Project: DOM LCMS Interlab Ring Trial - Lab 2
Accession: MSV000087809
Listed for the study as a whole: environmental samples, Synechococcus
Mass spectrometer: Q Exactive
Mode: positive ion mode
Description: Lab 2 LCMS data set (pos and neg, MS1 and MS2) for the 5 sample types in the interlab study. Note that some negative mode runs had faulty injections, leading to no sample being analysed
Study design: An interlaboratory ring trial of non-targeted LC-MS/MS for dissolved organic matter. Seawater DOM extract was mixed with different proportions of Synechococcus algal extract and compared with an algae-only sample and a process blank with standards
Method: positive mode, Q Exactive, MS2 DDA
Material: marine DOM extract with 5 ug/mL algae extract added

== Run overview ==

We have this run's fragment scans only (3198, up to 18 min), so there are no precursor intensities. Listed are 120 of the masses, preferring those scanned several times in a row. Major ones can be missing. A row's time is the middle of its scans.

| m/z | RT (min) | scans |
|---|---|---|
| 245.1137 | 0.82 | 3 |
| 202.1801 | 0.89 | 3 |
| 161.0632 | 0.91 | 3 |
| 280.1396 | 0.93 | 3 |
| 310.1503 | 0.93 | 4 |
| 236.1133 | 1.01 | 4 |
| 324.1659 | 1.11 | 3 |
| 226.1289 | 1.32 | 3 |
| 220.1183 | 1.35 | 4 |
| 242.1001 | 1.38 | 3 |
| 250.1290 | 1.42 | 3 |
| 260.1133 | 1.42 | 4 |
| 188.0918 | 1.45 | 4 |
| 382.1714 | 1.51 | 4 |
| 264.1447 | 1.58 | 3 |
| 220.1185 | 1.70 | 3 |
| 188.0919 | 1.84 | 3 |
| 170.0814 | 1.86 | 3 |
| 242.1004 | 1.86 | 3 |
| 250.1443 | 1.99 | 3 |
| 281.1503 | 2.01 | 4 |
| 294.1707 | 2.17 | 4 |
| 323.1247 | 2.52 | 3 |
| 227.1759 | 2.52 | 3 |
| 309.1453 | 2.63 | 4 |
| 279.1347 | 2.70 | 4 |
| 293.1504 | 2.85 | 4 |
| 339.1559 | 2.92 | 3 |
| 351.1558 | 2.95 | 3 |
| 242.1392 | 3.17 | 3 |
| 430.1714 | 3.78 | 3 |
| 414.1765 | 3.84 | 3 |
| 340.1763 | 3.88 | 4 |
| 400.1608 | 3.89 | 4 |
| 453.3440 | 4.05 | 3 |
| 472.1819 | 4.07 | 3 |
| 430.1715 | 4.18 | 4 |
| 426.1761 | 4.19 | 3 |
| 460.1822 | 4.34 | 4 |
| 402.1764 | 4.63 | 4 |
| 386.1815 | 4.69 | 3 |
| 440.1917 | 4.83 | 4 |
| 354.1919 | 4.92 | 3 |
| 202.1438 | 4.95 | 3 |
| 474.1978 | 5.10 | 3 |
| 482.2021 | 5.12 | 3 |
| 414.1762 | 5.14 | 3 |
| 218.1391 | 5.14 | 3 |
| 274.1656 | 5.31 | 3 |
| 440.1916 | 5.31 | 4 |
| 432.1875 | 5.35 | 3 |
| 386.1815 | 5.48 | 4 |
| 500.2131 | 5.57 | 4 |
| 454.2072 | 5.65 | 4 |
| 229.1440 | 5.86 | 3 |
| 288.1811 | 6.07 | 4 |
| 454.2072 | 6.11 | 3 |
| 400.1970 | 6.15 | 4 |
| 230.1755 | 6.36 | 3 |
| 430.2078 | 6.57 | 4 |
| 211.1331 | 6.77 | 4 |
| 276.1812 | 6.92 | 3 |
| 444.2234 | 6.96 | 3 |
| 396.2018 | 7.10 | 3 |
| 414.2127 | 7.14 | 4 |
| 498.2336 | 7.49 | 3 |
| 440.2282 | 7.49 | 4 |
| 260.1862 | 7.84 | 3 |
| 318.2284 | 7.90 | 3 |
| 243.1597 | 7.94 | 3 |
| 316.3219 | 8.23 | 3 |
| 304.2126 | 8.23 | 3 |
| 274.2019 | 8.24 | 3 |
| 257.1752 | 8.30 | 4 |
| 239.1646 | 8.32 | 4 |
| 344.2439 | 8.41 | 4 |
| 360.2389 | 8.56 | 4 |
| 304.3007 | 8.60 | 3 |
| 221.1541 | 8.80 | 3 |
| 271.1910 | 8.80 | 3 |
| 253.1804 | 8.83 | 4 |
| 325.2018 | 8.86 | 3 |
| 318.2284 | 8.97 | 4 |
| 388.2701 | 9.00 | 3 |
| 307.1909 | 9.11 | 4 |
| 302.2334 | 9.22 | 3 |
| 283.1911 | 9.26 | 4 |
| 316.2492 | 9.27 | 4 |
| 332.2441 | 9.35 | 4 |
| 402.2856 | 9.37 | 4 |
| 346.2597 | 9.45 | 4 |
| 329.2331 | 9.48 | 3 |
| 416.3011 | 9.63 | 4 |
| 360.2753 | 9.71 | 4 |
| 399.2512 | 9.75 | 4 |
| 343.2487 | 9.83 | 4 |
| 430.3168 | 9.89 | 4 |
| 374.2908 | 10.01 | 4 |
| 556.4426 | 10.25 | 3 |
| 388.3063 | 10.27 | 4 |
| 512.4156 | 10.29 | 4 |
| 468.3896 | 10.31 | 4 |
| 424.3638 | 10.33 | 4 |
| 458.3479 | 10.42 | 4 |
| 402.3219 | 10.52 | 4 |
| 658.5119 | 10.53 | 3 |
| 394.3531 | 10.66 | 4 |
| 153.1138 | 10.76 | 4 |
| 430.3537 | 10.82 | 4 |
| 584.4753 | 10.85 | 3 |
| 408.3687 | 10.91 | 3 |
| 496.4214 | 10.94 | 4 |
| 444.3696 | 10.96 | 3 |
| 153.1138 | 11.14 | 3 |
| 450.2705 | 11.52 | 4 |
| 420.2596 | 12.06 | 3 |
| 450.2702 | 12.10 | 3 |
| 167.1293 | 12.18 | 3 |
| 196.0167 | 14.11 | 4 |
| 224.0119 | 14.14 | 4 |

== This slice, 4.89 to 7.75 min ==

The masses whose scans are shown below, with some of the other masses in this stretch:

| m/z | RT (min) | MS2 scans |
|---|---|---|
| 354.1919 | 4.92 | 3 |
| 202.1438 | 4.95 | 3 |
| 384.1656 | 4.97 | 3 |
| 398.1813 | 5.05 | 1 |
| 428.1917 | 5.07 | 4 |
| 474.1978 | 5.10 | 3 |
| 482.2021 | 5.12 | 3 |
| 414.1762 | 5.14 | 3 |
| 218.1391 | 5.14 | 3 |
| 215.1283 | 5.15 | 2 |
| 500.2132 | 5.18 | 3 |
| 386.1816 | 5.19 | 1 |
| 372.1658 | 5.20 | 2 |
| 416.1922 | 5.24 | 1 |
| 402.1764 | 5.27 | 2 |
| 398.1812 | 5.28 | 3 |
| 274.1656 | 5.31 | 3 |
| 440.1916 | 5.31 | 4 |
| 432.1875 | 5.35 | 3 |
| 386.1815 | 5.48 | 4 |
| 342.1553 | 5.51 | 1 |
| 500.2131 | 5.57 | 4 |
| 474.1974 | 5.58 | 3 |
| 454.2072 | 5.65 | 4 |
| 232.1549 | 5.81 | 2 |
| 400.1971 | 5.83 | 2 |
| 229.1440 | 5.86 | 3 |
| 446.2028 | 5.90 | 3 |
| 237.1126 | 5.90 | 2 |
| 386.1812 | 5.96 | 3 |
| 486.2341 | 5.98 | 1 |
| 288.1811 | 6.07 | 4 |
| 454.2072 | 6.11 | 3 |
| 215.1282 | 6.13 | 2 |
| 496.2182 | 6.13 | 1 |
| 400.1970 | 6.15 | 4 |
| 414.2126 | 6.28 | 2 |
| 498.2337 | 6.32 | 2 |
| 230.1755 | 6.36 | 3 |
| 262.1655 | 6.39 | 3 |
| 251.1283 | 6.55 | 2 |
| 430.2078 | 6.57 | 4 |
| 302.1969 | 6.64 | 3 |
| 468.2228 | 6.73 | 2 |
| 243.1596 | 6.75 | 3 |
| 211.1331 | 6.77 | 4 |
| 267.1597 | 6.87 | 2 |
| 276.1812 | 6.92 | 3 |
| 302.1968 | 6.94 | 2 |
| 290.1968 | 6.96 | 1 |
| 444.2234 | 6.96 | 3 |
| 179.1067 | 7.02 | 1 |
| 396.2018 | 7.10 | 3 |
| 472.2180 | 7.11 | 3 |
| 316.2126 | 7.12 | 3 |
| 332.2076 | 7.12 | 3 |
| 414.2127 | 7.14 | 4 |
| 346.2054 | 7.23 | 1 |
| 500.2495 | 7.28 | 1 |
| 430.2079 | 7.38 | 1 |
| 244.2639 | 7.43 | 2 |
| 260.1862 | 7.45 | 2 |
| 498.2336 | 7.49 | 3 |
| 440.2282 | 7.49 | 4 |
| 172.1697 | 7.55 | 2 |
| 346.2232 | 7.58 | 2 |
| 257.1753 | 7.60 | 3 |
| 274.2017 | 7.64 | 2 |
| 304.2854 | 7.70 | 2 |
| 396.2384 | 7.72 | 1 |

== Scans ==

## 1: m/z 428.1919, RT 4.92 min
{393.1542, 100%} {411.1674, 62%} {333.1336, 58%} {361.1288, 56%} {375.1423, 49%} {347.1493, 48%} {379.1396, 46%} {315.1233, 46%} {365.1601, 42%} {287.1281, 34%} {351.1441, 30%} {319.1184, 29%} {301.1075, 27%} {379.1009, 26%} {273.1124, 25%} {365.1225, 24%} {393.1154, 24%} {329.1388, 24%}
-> Ion C20H30NO9+, likely [M+NH4]+ of C20H26O9; structure open. (p = 0.98).
Fragment ions:
  287.1281: C17H19O4+
  301.1075: C17H17O5+
  315.1233: C18H19O5+
  319.1184: C17H19O6+
  329.1388: C19H21O5+
  333.1336: C18H21O6+
  347.1493: C19H23O6+
  351.1441: C18H23O7+ (C2H7NO2 lost)
  361.1288: C19H21O7+
  365.1225: C18H21O8+
  365.1601: C19H25O7+ (CH5NO2 lost)
  379.1396: C19H23O8+
  393.1542: C20H25O8+ (H2O + NH3 lost)
  411.1674: C20H27O9+ (NH3 lost)

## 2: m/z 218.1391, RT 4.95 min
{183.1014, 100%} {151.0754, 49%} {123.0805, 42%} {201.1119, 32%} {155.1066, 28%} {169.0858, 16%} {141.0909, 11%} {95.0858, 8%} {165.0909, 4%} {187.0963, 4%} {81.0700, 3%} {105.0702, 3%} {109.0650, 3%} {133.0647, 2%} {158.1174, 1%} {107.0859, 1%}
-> The ion is C10H20NO4+. (p = 1.00).
Fragment ions:
  95.0858: C7H11+
  141.0909: C8H13O2+ (C2H7NO2 lost)
  151.0754: C9H11O2+
  155.1066: C9H15O2+ (CH5NO2 lost)
  165.0909: C10H13O2+ (2 H2O + NH3 lost)
  169.0858: C9H13O3+
  183.1014: C10H15O3+ (H2O + NH3 lost)
  201.1119: C10H17O4+ (NH3 lost)

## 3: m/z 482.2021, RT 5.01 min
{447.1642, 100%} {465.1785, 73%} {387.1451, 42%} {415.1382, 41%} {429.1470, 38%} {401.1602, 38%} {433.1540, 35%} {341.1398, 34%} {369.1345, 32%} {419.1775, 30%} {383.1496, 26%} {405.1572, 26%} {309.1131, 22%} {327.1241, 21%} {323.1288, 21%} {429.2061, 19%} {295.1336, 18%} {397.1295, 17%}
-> The ion is C23H32NO10+. (p = 0.99).
Fragment ions:
  323.1288: C20H19O4+
  341.1398: C20H21O5+
  369.1345: C21H21O6+
  383.1496: C22H23O6+
  387.1451: C21H23O7+
  397.1295: C22H21O7+
  401.1602: C22H25O7+
  415.1382: C22H23O8+
  419.1775: C18H29NO10+•
  447.1642: C23H27O9+ (H2O + NH3 lost)

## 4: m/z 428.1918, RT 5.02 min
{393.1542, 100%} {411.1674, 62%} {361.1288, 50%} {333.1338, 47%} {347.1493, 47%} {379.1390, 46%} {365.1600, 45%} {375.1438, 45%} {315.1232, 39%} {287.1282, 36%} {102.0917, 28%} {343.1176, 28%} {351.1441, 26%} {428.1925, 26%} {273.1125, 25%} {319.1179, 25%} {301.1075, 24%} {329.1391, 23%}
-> The ion is C20H30NO9+. (p = 1.00).
Fragment ions:
  287.1282: C17H19O4+
  301.1075: C17H17O5+
  315.1232: C18H19O5+
  319.1179: C17H19O6+
  329.1391: C19H21O5+
  333.1338: C18H21O6+
  343.1176: C19H19O6+
  347.1493: C19H23O6+
  351.1441: C18H23O7+ (C2H7NO2 lost)
  361.1288: C19H21O7+
  365.1600: C19H25O7+ (CH5NO2 lost)
  375.1438: C20H23O7+ (2 H2O + NH3 lost)
  379.1390: C19H23O8+
  393.1542: C20H25O8+ (H2O + NH3 lost)
  428.1925: C20H30NO9+ precursor

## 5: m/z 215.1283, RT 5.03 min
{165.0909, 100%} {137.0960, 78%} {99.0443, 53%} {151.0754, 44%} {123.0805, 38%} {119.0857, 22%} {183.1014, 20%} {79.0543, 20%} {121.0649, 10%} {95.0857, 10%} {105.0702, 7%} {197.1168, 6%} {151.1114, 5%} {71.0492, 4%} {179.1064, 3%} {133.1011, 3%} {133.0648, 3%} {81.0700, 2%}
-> The ion is C11H19O4+. (p = 1.00).
Fragment ions:
  79.0543: C6H7+
  95.0857: C7H11+
  99.0443: C5H7O2+
  105.0702: C8H9+
  119.0857: C9H11+
  121.0649: C8H9O+
  137.0960: C9H13O+ (C2H6O3 lost)
  151.0754: C9H11O2+
  151.1114: C10H15O+ (CH2O2 + H2O lost)
  165.0909: C10H13O2+
  183.1014: C10H15O3+ (CH4O lost)
  197.1168: C11H17O3+ (H2O lost)

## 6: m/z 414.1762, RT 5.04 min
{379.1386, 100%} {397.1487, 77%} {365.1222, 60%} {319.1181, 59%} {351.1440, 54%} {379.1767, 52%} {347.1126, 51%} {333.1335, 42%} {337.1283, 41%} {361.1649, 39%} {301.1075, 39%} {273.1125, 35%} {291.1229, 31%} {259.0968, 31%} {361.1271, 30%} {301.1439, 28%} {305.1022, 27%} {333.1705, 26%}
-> Ion C19H28NO9+, likely [M+NH4]+ of C19H24O9; structure open. (p = 0.98).
Fragment ions:
  273.1125: C16H17O4+
  291.1229: C16H19O5+
  301.1075: C17H17O5+
  301.1439: C18H21O4+
  305.1022: C16H17O6+
  319.1181: C17H19O6+
  333.1335: C18H21O6+
  337.1283: C17H21O7+ (C2H7NO2 lost)
  347.1126: C18H19O7+
  351.1440: C18H23O7+ (CH5NO2 lost)
  361.1271: C19H21O7+ (2 H2O + NH3 lost)
  365.1222: C18H21O8+
  379.1386: C19H23O8+ (H2O + NH3 lost)
  397.1487: C19H25O9+ (NH3 lost)

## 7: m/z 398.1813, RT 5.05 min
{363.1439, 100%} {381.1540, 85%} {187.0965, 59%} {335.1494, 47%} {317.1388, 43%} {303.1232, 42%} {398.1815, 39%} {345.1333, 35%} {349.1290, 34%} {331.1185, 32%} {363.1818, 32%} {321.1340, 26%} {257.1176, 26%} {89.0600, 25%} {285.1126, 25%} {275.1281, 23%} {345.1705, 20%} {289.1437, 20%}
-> Ion C19H28NO8+, likely [M+NH4]+ of C19H24O8; structure open. (p = 0.96).
Fragment ions:
  89.0600: C4H9O2+
  187.0965: C9H15O4+
  257.1176: C16H17O3+
  275.1281: C16H19O4+
  285.1126: C17H17O4+
  289.1437: C17H21O4+
  303.1232: C17H19O5+
  317.1388: C18H21O5+
  321.1340: C17H21O6+ (C2H7NO2 lost)
  331.1185: C18H19O6+
  335.1494: C18H23O6+ (CH5NO2 lost)
  345.1333: C19H21O6+ (2 H2O + NH3 lost)
  349.1290: C18H21O7+
  363.1439: C19H23O7+ (H2O + NH3 lost)
  381.1540: C19H25O8+ (NH3 lost)
  398.1815: C19H28NO8+ precursor

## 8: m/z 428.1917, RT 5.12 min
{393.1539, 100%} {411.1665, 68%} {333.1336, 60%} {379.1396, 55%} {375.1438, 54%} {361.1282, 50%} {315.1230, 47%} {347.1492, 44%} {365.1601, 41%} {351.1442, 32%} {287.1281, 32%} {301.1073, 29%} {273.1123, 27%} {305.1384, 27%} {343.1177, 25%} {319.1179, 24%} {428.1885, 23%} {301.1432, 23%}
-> Ion C20H30NO9+, likely [M+NH4]+ of C20H26O9; structure open. (p = 0.98).
Fragment ions:
  287.1281: C17H19O4+
  301.1073: C17H17O5+
  301.1432: C18H21O4+
  305.1384: C17H21O5+
  315.1230: C18H19O5+
  319.1179: C17H19O6+
  333.1336: C18H21O6+
  343.1177: C19H19O6+
  347.1492: C19H23O6+
  351.1442: C18H23O7+ (C2H7NO2 lost)
  361.1282: C19H21O7+
  365.1601: C19H25O7+ (CH5NO2 lost)
  375.1438: C20H23O7+ (2 H2O + NH3 lost)
  379.1396: C19H23O8+
  393.1539: C20H25O8+ (H2O + NH3 lost)
  411.1665: C20H27O9+ (NH3 lost)
  428.1885: C20H30NO9+ precursor

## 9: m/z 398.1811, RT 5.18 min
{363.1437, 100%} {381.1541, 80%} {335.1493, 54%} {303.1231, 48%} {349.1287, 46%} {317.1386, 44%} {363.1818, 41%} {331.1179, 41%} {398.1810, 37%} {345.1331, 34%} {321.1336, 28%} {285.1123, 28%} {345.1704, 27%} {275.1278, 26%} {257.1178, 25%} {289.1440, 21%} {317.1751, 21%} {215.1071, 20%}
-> Ion C19H28NO8+, likely [M+NH4]+ of C19H24O8; structure open. (p = 0.97).
Fragment ions:
  215.1071: C14H15O2+
  257.1178: C16H17O3+
  275.1278: C16H19O4+
  285.1123: C17H17O4+
  289.1440: C17H21O4+
  303.1231: C17H19O5+
  317.1386: C18H21O5+
  321.1336: C17H21O6+ (C2H7NO2 lost)
  331.1179: C18H19O6+
  335.1493: C18H23O6+ (CH5NO2 lost)
  345.1331: C19H21O6+ (2 H2O + NH3 lost)
  349.1287: C18H21O7+
  363.1437: C19H23O7+ (H2O + NH3 lost)
  381.1541: C19H25O8+ (NH3 lost)
  398.1810: C19H28NO8+ precursor

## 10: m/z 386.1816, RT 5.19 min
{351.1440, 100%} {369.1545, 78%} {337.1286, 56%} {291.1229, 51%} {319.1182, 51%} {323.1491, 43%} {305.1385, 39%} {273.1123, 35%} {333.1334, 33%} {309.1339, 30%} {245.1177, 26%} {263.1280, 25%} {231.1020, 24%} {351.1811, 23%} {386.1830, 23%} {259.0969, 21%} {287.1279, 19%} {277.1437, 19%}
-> Ion C18H28NO8+, likely [M+NH4]+ of C18H24O8; structure open. (p = 0.99).
Fragment ions:
  245.1177: C15H17O3+
  259.0969: C15H15O4+
  263.1280: C15H19O4+
  273.1123: C16H17O4+
  277.1437: C16H21O4+
  287.1279: C17H19O4+
  291.1229: C16H19O5+
  305.1385: C17H21O5+
  309.1339: C16H21O6+ (C2H7NO2 lost)
  319.1182: C17H19O6+
  323.1491: C17H23O6+ (CH5NO2 lost)
  333.1334: C18H21O6+ (2 H2O + NH3 lost)
  337.1286: C17H21O7+
  351.1440: C18H23O7+ (H2O + NH3 lost)
  369.1545: C18H25O8+ (NH3 lost)
  386.1830: C18H28NO8+ precursor

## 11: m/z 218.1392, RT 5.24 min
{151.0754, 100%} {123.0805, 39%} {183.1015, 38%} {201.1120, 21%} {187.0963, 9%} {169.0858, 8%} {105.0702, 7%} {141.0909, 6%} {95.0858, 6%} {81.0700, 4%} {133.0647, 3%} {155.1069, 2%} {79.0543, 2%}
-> The ion is C10H20NO4+. (p = 1.00).
Fragment ions:
  95.0858: C7H11+
  105.0702: C8H9+
  141.0909: C8H13O2+ (C2H7NO2 lost)
  151.0754: C9H11O2+
  169.0858: C9H13O3+
  183.1015: C10H15O3+ (H2O + NH3 lost)
  187.0963: C9H15O4+ (CH5N lost)
  201.1120: C10H17O4+ (NH3 lost)

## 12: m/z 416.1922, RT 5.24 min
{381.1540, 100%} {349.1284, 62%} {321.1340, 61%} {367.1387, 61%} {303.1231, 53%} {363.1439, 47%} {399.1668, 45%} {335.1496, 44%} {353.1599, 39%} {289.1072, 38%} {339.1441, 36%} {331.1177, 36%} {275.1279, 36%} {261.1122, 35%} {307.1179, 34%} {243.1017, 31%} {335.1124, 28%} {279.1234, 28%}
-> Ion C19H30NO9+, likely [M+NH4]+ of C19H26O9; structure open. (p = 0.96).
Fragment ions:
  275.1279: C16H19O4+
  279.1234: C15H19O5+
  289.1072: C16H17O5+
  303.1231: C17H19O5+
  307.1179: C16H19O6+
  321.1340: C17H21O6+
  331.1177: C18H19O6+
  335.1124: C17H19O7+
  335.1496: C18H23O6+
  339.1441: C17H23O7+ (C2H7NO2 lost)
  349.1284: C18H21O7+
  353.1599: C18H25O7+ (CH5NO2 lost)
  363.1439: C19H23O7+ (2 H2O + NH3 lost)
  367.1387: C18H23O8+
  381.1540: C19H25O8+ (H2O + NH3 lost)
  399.1668: C19H27O9+ (NH3 lost)

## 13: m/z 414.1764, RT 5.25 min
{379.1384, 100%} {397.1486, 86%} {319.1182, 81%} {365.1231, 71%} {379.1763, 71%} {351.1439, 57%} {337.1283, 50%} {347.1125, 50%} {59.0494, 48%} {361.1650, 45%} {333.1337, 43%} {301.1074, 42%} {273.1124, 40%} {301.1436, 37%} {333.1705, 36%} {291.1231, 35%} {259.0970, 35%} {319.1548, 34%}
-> The ion is C19H28NO9+. (p = 1.00).
Fragment ions:
  59.0494: C3H7O+
  273.1124: C16H17O4+
  291.1231: C16H19O5+
  301.1074: C17H17O5+
  301.1436: C18H21O4+
  319.1182: C17H19O6+
  319.1548: C18H23O5+ (CH5NO4 lost)
  333.1337: C18H21O6+
  337.1283: C17H21O7+ (C2H7NO2 lost)
  347.1125: C18H19O7+
  351.1439: C18H23O7+ (CH5NO2 lost)
  365.1231: C18H21O8+
  379.1384: C19H23O8+ (H2O + NH3 lost)
  397.1486: C19H25O9+ (NH3 lost)

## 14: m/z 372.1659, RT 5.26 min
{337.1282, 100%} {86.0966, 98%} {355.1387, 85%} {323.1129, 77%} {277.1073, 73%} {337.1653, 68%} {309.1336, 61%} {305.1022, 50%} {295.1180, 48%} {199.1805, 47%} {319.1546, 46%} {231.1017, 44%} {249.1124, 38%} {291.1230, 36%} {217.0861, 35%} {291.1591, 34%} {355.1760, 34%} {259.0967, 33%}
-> The ion is C17H26NO8+. (p = 1.00).
Fragment ions:
  231.1017: C14H15O3+
  249.1124: C14H17O4+
  259.0967: C15H15O4+
  277.1073: C15H17O5+
  291.1230: C16H19O5+
  295.1180: C15H19O6+ (C2H7NO2 lost)
  305.1022: C16H17O6+
  309.1336: C16H21O6+ (CH5NO2 lost)
  323.1129: C16H19O7+
  337.1282: C17H21O7+ (H2O + NH3 lost)
  355.1387: C17H23O8+ (NH3 lost)

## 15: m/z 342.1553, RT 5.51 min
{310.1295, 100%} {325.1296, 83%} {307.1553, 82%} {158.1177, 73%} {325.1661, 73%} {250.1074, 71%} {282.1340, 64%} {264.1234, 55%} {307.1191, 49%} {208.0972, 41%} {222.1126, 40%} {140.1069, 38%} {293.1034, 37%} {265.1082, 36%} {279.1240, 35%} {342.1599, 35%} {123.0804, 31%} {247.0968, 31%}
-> Ion C16H24NO7+, likely [M+H]+ of C16H23NO7; structure open. (p = 0.83).
Fragment ions:
  140.1069: C8H14NO+
  158.1177: C8H16NO2+
  208.0972: C11H14NO3+
  222.1126: C12H16NO3+
  247.0968: C14H15O4+
  250.1074: C13H16NO4+ (C3H8O3 lost)
  264.1234: C14H18NO4+ (C2H6O3 lost)
  265.1082: C14H17O5+ (C2H7NO2 lost)
  279.1240: C15H19O5+ (CH5NO2 lost)
  282.1340: C14H20NO5+ (C2H4O2 lost)
  293.1034: C15H17O6+
  307.1191: C16H19O6+ (H2O + NH3 lost)
  310.1295: C15H20NO6+ (CH4O lost)
  325.1296: C16H21O7+ (NH3 lost)

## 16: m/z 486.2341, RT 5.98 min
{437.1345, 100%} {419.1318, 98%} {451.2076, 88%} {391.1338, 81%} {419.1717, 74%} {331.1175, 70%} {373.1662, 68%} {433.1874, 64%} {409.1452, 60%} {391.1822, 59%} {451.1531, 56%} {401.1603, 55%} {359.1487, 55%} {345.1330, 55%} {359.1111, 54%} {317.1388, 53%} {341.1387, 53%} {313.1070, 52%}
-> Ion C23H36NO10+, likely [M+NH4]+ of C23H32O10; structure open. Some main peaks are unassigned, so the spectrum may be mixed.

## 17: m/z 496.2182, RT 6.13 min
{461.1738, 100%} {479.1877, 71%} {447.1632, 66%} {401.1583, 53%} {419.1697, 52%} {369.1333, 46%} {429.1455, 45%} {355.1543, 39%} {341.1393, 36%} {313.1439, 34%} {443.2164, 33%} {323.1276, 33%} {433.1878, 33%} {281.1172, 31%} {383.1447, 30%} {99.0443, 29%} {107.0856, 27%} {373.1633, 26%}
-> The ion is C24H34NO10+. (p = 1.00).
Fragment ions:
  99.0443: C5H7O2+
  107.0856: C8H11+
  313.1439: C19H21O4+
  355.1543: C21H23O5+
  369.1333: C21H21O6+
  373.1633: C21H25O6+
  401.1583: C22H25O7+
  419.1697: C22H27O8+ (C2H7NO2 lost)
  433.1878: C23H29O8+ (CH5NO2 lost)
  443.2164: C21H33NO9+•

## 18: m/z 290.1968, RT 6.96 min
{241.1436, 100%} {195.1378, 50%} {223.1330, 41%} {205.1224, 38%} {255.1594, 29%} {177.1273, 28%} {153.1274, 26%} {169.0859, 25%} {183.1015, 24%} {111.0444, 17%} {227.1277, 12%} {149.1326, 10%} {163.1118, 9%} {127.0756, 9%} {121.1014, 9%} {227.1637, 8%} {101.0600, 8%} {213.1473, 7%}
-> Ion C14H28NO5+, likely [M+NH4]+ of C14H24O5; structure open. (p = 0.98).
Fragment ions:
  101.0600: C5H9O2+
  111.0444: C6H7O2+
  121.1014: C9H13+
  127.0756: C7H11O2+
  149.1326: C11H17+
  153.1274: C10H17O+
  163.1118: C11H15O+
  177.1273: C12H17O+
  195.1378: C12H19O2+
  205.1224: C13H17O2+
  223.1330: C13H19O3+
  227.1277: C12H19O4+
  227.1637: C13H23O3+ (CH5NO2 lost)
  241.1436: C13H21O4+
  255.1594: C14H23O4+ (H2O + NH3 lost)

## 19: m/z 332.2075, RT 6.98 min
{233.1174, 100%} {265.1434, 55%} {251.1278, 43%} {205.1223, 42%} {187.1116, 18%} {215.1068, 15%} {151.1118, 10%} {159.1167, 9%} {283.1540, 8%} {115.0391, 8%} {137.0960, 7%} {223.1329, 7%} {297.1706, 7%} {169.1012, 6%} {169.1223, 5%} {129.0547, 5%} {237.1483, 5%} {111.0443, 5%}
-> The ion is C16H30NO6+. (p = 1.00).
Fragment ions:
  111.0443: C6H7O2+
  115.0391: C5H7O3+
  129.0547: C6H9O3+
  137.0960: C9H13O+
  151.1118: C10H15O+
  159.1167: C12H15+
  169.1012: C13H13+
  169.1223: C10H17O2+
  187.1116: C13H15O+
  205.1223: C13H17O2+
  215.1068: C14H15O2+
  223.1329: C13H19O3+
  233.1174: C14H17O3+
  237.1483: C14H21O3+
  251.1278: C14H19O4+
  265.1434: C15H21O4+
  283.1540: C15H23O5+
  297.1706: C16H25O5+ (H2O + NH3 lost)

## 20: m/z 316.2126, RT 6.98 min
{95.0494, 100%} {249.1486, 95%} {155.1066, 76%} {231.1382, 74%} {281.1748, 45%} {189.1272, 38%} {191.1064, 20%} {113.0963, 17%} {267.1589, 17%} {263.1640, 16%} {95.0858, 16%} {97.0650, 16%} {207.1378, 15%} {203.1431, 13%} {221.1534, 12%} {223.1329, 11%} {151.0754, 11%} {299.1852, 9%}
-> The ion is C16H30NO5+. (p = 1.00).
Fragment ions:
  95.0494: C6H7O+
  95.0858: C7H11+
  97.0650: C6H9O+
  113.0963: C7H13O+
  151.0754: C9H11O2+
  155.1066: C9H15O2+
  189.1272: C13H17O+
  203.1431: C14H19O+
  207.1378: C13H19O2+
  221.1534: C14H21O2+
  223.1329: C13H19O3+
  231.1382: C15H19O2+
  249.1486: C15H21O3+
  263.1640: C16H23O3+ (2 H2O + NH3 lost)
  267.1589: C15H23O4+
  281.1748: C16H25O4+ (H2O + NH3 lost)
  299.1852: C16H27O5+ (NH3 lost)

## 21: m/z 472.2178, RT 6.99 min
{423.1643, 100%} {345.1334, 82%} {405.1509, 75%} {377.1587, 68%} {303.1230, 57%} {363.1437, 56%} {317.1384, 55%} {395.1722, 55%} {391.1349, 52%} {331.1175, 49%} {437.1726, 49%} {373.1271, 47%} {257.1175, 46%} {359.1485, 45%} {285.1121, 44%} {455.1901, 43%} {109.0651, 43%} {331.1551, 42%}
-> Ion C22H34NO10+, likely [M+NH4]+ of C22H30O10; structure open. (p = 0.94).
Fragment ions:
  109.0651: C7H9O+
  257.1175: C16H17O3+
  331.1551: C19H23O5+
  345.1334: C19H21O6+
  359.1485: C20H23O6+
  363.1437: C19H23O7+
  373.1271: C20H21O7+
  377.1587: C20H25O7+
  395.1722: C20H27O8+ (C2H7NO2 lost)
  423.1643: C21H27O9+
  455.1901: C22H31O10+ (NH3 lost)

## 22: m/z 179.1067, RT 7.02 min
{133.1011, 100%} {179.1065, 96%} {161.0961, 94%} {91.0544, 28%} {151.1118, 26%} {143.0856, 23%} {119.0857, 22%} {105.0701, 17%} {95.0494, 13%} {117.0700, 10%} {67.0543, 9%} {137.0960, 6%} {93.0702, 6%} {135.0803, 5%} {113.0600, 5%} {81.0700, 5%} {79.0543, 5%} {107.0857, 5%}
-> The ion is C11H15O2+. Possibly formed in the source. (p = 0.99).
Fragment ions:
  67.0543: C5H7+
  79.0543: C6H7+
  81.0700: C6H9+ (C5H6O2 lost)
  91.0544: C7H7+ (C4H8O2 lost)
  93.0702: C7H9+ (C4H6O2 lost)
  95.0494: C6H7O+ (C5H8O lost)
  105.0701: C8H9+ (C3H6O2 lost)
  107.0857: C8H11+ (C3H4O2 lost)
  113.0600: C6H9O2+ (C5H6 lost)
  117.0700: C9H9+ (C2H6O2 lost)
  119.0857: C9H11+ (C2H4O2 lost)
  133.1011: C10H13+ (CH2O2 lost)
  135.0803: C9H11O+ (C2H4O lost)
  137.0960: C9H13O+ (C2H2O lost)
  143.0856: C11H11+ (2 H2O lost)
  151.1118: C10H15O+ (CO lost)
  161.0961: C11H13O+ (H2O lost)
  179.1065: C11H15O2+ precursor

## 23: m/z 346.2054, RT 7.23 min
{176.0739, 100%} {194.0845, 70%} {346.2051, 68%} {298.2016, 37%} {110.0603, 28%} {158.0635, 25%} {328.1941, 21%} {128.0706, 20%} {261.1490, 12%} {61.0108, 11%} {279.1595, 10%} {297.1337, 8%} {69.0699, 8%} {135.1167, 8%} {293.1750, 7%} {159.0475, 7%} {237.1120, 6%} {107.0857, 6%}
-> Ion formula probably C17H32NO4S+. (p = 0.87).
Fragment ions:
  61.0108: C2H5S+
  69.0699: C5H9+
  107.0857: C8H11+
  110.0603: C6H8NO+
  128.0706: C6H10NO2+
  135.1167: C10H15+
  158.0635: C7H12NOS+
  159.0475: C7H11O2S+
  176.0739: C7H14NO2S+
  194.0845: C7H16NO3S+
  298.2016: C16H28NO4+ (CH4S lost)
  328.1941: C17H30NO3S+ (H2O lost)
  346.2051: C17H32NO4S+ precursor

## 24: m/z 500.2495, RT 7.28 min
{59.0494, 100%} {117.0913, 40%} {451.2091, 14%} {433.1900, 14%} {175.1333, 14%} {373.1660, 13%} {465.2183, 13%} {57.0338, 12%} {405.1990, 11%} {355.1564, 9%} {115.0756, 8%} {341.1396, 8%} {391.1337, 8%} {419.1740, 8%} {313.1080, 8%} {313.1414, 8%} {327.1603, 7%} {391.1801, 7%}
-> Ion formula probably C24H38NO10+. A better scan would help confirm this. (p = 0.76).
Fragment ions:
  57.0338: C3H5O+
  59.0494: C3H7O+
  115.0756: C6H11O2+
  117.0913: C6H13O2+
  175.1333: C9H19O3+
  373.1660: C21H25O6+
  405.1990: C18H31NO9+•

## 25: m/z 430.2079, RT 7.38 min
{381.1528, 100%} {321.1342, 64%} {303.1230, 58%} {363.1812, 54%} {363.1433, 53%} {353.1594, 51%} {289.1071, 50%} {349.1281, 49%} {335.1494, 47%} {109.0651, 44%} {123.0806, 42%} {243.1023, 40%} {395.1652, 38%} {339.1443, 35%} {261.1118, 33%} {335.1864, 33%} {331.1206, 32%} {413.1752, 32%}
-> Ion C20H32NO9+, likely [M+NH4]+ of C20H28O9; structure open. (p = 0.93).
Fragment ions:
  109.0651: C7H9O+
  303.1230: C17H19O5+
  321.1342: C17H21O6+
  335.1494: C18H23O6+
  335.1864: C19H27O5+ (CH5NO4 lost)
  339.1443: C17H23O7+ (C3H9NO2 lost)
  349.1281: C18H21O7+
  353.1594: C18H25O7+ (C2H7NO2 lost)
  363.1433: C19H23O7+

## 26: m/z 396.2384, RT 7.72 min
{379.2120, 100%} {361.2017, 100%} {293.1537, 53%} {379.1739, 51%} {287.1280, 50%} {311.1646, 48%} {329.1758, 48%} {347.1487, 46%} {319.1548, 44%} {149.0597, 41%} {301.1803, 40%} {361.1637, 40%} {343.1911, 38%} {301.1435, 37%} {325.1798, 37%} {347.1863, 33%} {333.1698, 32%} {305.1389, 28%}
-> Ion C21H34NO6+, likely [M+NH4]+ of C21H30O6; structure open. (p = 0.89).
Fragment ions:
  149.0597: C9H9O2+
  293.1537: C20H21O2+
  301.1435: C18H21O4+
  301.1803: C19H25O3+
  311.1646: C20H23O3+
  319.1548: C18H23O5+
  325.1798: C21H25O3+
  329.1758: C20H25O4+
  333.1698: C19H25O5+
  343.1911: C21H27O4+ (2 H2O + NH3 lost)
  347.1863: C20H27O5+
  361.2017: C21H29O5+ (H2O + NH3 lost)
  379.2120: C21H31O6+ (NH3 lost)

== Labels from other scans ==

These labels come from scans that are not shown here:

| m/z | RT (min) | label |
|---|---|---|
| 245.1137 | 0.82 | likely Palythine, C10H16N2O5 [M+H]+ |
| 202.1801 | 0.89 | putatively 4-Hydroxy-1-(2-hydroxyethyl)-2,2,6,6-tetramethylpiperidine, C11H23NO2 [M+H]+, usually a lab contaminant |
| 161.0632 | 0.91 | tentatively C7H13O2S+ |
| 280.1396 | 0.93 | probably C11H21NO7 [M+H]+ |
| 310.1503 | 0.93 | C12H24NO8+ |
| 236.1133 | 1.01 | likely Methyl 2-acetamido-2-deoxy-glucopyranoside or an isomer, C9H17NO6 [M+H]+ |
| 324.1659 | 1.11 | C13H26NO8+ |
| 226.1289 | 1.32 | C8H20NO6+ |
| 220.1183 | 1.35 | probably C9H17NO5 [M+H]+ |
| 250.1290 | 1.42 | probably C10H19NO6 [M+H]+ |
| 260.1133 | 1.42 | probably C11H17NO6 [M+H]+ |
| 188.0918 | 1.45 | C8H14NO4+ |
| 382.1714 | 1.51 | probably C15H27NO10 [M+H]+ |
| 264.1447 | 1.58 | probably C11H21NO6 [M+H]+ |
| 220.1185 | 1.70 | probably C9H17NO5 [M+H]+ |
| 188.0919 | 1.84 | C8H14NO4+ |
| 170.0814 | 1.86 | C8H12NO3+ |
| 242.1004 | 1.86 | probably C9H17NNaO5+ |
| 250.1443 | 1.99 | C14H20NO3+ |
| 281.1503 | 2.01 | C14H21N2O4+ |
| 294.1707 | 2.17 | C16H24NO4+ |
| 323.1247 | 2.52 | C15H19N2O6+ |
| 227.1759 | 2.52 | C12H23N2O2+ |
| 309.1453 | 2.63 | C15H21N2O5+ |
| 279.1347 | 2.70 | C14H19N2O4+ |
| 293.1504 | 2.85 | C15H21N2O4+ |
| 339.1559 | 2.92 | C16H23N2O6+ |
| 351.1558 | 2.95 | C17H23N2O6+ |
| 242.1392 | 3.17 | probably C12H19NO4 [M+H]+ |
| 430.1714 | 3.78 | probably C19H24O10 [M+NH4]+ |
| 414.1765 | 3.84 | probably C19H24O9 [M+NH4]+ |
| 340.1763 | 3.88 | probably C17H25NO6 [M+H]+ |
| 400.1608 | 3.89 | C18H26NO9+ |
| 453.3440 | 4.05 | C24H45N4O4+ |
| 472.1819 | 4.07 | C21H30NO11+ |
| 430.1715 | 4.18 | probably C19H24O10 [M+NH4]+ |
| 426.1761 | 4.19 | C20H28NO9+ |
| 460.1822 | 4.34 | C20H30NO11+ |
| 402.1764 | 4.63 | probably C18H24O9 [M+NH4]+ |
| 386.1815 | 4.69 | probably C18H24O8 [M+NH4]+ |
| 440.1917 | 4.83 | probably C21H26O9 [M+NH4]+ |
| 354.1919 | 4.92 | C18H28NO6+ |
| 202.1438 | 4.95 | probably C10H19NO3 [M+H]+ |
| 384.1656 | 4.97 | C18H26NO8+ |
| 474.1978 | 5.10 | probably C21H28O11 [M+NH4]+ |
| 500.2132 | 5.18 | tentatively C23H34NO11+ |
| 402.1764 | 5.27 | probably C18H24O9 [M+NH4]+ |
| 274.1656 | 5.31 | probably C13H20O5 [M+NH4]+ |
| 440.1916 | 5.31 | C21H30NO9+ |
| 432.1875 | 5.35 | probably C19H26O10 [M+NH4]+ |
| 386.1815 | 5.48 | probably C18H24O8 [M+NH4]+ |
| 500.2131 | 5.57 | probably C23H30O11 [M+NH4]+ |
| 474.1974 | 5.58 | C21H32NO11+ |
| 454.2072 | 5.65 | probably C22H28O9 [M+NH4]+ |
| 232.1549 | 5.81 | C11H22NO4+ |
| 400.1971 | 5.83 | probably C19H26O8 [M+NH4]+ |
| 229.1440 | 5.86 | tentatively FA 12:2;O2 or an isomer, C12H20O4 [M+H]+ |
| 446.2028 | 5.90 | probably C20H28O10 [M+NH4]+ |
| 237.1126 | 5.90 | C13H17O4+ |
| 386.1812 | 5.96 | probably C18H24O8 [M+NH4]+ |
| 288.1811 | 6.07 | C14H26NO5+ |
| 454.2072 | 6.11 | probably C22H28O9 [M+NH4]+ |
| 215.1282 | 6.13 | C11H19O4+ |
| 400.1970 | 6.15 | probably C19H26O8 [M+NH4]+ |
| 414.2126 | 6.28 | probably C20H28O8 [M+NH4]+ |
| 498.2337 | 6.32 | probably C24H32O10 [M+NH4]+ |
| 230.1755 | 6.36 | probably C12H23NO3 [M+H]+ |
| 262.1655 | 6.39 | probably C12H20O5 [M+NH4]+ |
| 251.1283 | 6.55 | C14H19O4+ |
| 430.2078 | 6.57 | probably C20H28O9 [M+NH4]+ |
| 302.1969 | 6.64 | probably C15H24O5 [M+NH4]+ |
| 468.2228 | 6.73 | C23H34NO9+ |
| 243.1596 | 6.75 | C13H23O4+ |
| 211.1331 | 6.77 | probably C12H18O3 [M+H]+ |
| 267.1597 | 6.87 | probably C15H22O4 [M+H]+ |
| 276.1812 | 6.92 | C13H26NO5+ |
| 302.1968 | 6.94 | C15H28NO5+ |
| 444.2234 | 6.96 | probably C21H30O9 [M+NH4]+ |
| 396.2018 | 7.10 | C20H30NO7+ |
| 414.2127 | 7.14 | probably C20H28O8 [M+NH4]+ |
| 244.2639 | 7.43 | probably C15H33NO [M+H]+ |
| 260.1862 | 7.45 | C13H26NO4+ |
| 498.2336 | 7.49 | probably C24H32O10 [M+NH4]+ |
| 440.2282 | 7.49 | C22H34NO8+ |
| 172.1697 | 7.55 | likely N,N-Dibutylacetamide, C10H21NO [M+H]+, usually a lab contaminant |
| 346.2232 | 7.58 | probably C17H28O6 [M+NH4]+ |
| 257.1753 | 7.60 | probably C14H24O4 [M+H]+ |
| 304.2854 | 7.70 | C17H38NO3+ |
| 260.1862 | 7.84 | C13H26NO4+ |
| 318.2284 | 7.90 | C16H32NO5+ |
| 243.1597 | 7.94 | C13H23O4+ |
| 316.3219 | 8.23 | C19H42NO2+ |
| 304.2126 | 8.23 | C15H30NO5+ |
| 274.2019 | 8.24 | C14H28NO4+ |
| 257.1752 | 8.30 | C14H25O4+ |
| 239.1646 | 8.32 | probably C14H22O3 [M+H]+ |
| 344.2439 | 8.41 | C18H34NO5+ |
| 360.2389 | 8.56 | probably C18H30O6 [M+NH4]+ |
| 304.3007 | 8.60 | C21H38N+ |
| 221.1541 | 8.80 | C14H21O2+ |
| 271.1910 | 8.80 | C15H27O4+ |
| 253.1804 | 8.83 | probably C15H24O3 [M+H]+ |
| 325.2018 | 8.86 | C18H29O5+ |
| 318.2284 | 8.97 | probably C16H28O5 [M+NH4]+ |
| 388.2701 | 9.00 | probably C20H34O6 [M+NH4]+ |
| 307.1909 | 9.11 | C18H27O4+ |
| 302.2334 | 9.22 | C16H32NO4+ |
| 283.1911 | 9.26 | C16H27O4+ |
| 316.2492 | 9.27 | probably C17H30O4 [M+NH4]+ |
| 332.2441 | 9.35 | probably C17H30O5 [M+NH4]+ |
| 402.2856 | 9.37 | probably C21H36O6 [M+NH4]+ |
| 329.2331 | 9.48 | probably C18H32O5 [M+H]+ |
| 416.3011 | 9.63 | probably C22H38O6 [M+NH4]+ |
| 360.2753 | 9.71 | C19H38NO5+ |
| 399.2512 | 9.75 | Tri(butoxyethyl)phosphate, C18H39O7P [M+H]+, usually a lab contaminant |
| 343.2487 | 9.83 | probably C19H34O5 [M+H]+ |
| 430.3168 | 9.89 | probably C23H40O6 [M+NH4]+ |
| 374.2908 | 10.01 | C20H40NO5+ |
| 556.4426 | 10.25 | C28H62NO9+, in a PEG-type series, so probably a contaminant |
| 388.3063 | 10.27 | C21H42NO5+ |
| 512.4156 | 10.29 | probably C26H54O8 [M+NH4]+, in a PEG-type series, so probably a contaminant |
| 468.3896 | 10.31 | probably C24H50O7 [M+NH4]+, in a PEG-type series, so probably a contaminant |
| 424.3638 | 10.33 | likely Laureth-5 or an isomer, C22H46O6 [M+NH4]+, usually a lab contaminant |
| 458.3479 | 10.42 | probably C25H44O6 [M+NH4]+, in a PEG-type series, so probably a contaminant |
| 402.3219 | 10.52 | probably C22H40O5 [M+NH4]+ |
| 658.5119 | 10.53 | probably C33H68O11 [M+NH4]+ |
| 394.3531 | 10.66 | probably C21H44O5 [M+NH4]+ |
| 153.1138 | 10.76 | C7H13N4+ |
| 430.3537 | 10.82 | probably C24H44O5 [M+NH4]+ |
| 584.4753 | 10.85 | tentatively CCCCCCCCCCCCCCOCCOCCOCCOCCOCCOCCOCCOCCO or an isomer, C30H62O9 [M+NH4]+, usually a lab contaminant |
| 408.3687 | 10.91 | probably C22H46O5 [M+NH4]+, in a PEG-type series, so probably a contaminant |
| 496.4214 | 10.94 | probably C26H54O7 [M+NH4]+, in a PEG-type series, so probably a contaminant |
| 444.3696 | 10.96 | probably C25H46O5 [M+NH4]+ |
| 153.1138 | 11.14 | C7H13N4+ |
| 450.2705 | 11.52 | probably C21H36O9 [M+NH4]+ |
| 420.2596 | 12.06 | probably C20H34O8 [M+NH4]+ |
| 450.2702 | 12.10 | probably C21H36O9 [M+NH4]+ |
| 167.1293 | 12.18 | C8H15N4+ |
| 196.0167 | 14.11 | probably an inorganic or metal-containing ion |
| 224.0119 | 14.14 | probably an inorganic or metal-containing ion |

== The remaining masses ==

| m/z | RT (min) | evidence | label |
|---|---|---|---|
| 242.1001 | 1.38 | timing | probably [M+Na]+ of the molecule that gives 220.1183 (C9H17NO5) |
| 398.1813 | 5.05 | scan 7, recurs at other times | probably C19H24O8 [M+NH4]+ (perhaps background, or a peak's tail) |
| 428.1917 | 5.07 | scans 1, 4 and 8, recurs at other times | probably C20H26O9 [M+NH4]+ (perhaps background, or a peak's tail) |
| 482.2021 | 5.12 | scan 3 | C23H32NO10+ |
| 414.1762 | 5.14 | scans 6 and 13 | probably C19H24O9 [M+NH4]+ |
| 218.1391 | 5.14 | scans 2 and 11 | C10H20NO4+ |
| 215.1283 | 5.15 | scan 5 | C11H19O4+ |
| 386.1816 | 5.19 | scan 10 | probably C18H24O8 [M+NH4]+ |
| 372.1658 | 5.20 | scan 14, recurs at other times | C17H26NO8+ (perhaps background, or a peak's tail) |
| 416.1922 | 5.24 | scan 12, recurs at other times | probably C19H26O9 [M+NH4]+ (perhaps background, or a peak's tail) |
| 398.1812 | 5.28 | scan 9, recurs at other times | probably C19H24O8 [M+NH4]+ (perhaps background, or a peak's tail) |
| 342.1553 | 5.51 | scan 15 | probably C16H23NO7 [M+H]+ |
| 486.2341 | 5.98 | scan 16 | probably C23H32O10 [M+NH4]+ (the spectrum may be mixed) |
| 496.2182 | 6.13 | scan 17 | C24H34NO10+ |
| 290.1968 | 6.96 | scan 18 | probably C14H24O5 [M+NH4]+ |
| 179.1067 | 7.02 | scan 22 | C11H15O2+ |
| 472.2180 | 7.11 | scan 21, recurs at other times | probably C22H30O10 [M+NH4]+ (perhaps background, or a peak's tail) |
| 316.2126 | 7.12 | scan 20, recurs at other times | C16H30NO5+ (perhaps background, or a peak's tail) |
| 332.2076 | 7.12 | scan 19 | C16H30NO6+ |
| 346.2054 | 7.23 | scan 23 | tentatively C17H32NO4S+ |
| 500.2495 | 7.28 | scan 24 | tentatively C24H38NO10+ |
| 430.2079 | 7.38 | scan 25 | probably C20H28O9 [M+NH4]+ |
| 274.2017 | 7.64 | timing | probably [M+NH4]+ of the molecule that gives 257.1753 (C14H24O4) |
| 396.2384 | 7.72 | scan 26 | probably C21H30O6 [M+NH4]+ |
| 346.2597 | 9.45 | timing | probably [M+NH4]+ of the molecule that gives 329.2331 (C18H32O5) |

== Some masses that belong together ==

- At 1.35 min, 2 masses probably come from one molecule, C9H17NO5: 220.1183 [M+H]+ and 242.1001 [M+Na]+.
- At 7.60 min, 2 masses probably come from one molecule, C14H24O4: 257.1753 [M+H]+ and 274.2017 [M+NH4]+.
- At 9.48 min, 2 masses probably come from one molecule, C18H32O5: 329.2331 [M+H]+ and 346.2597 [M+NH4]+.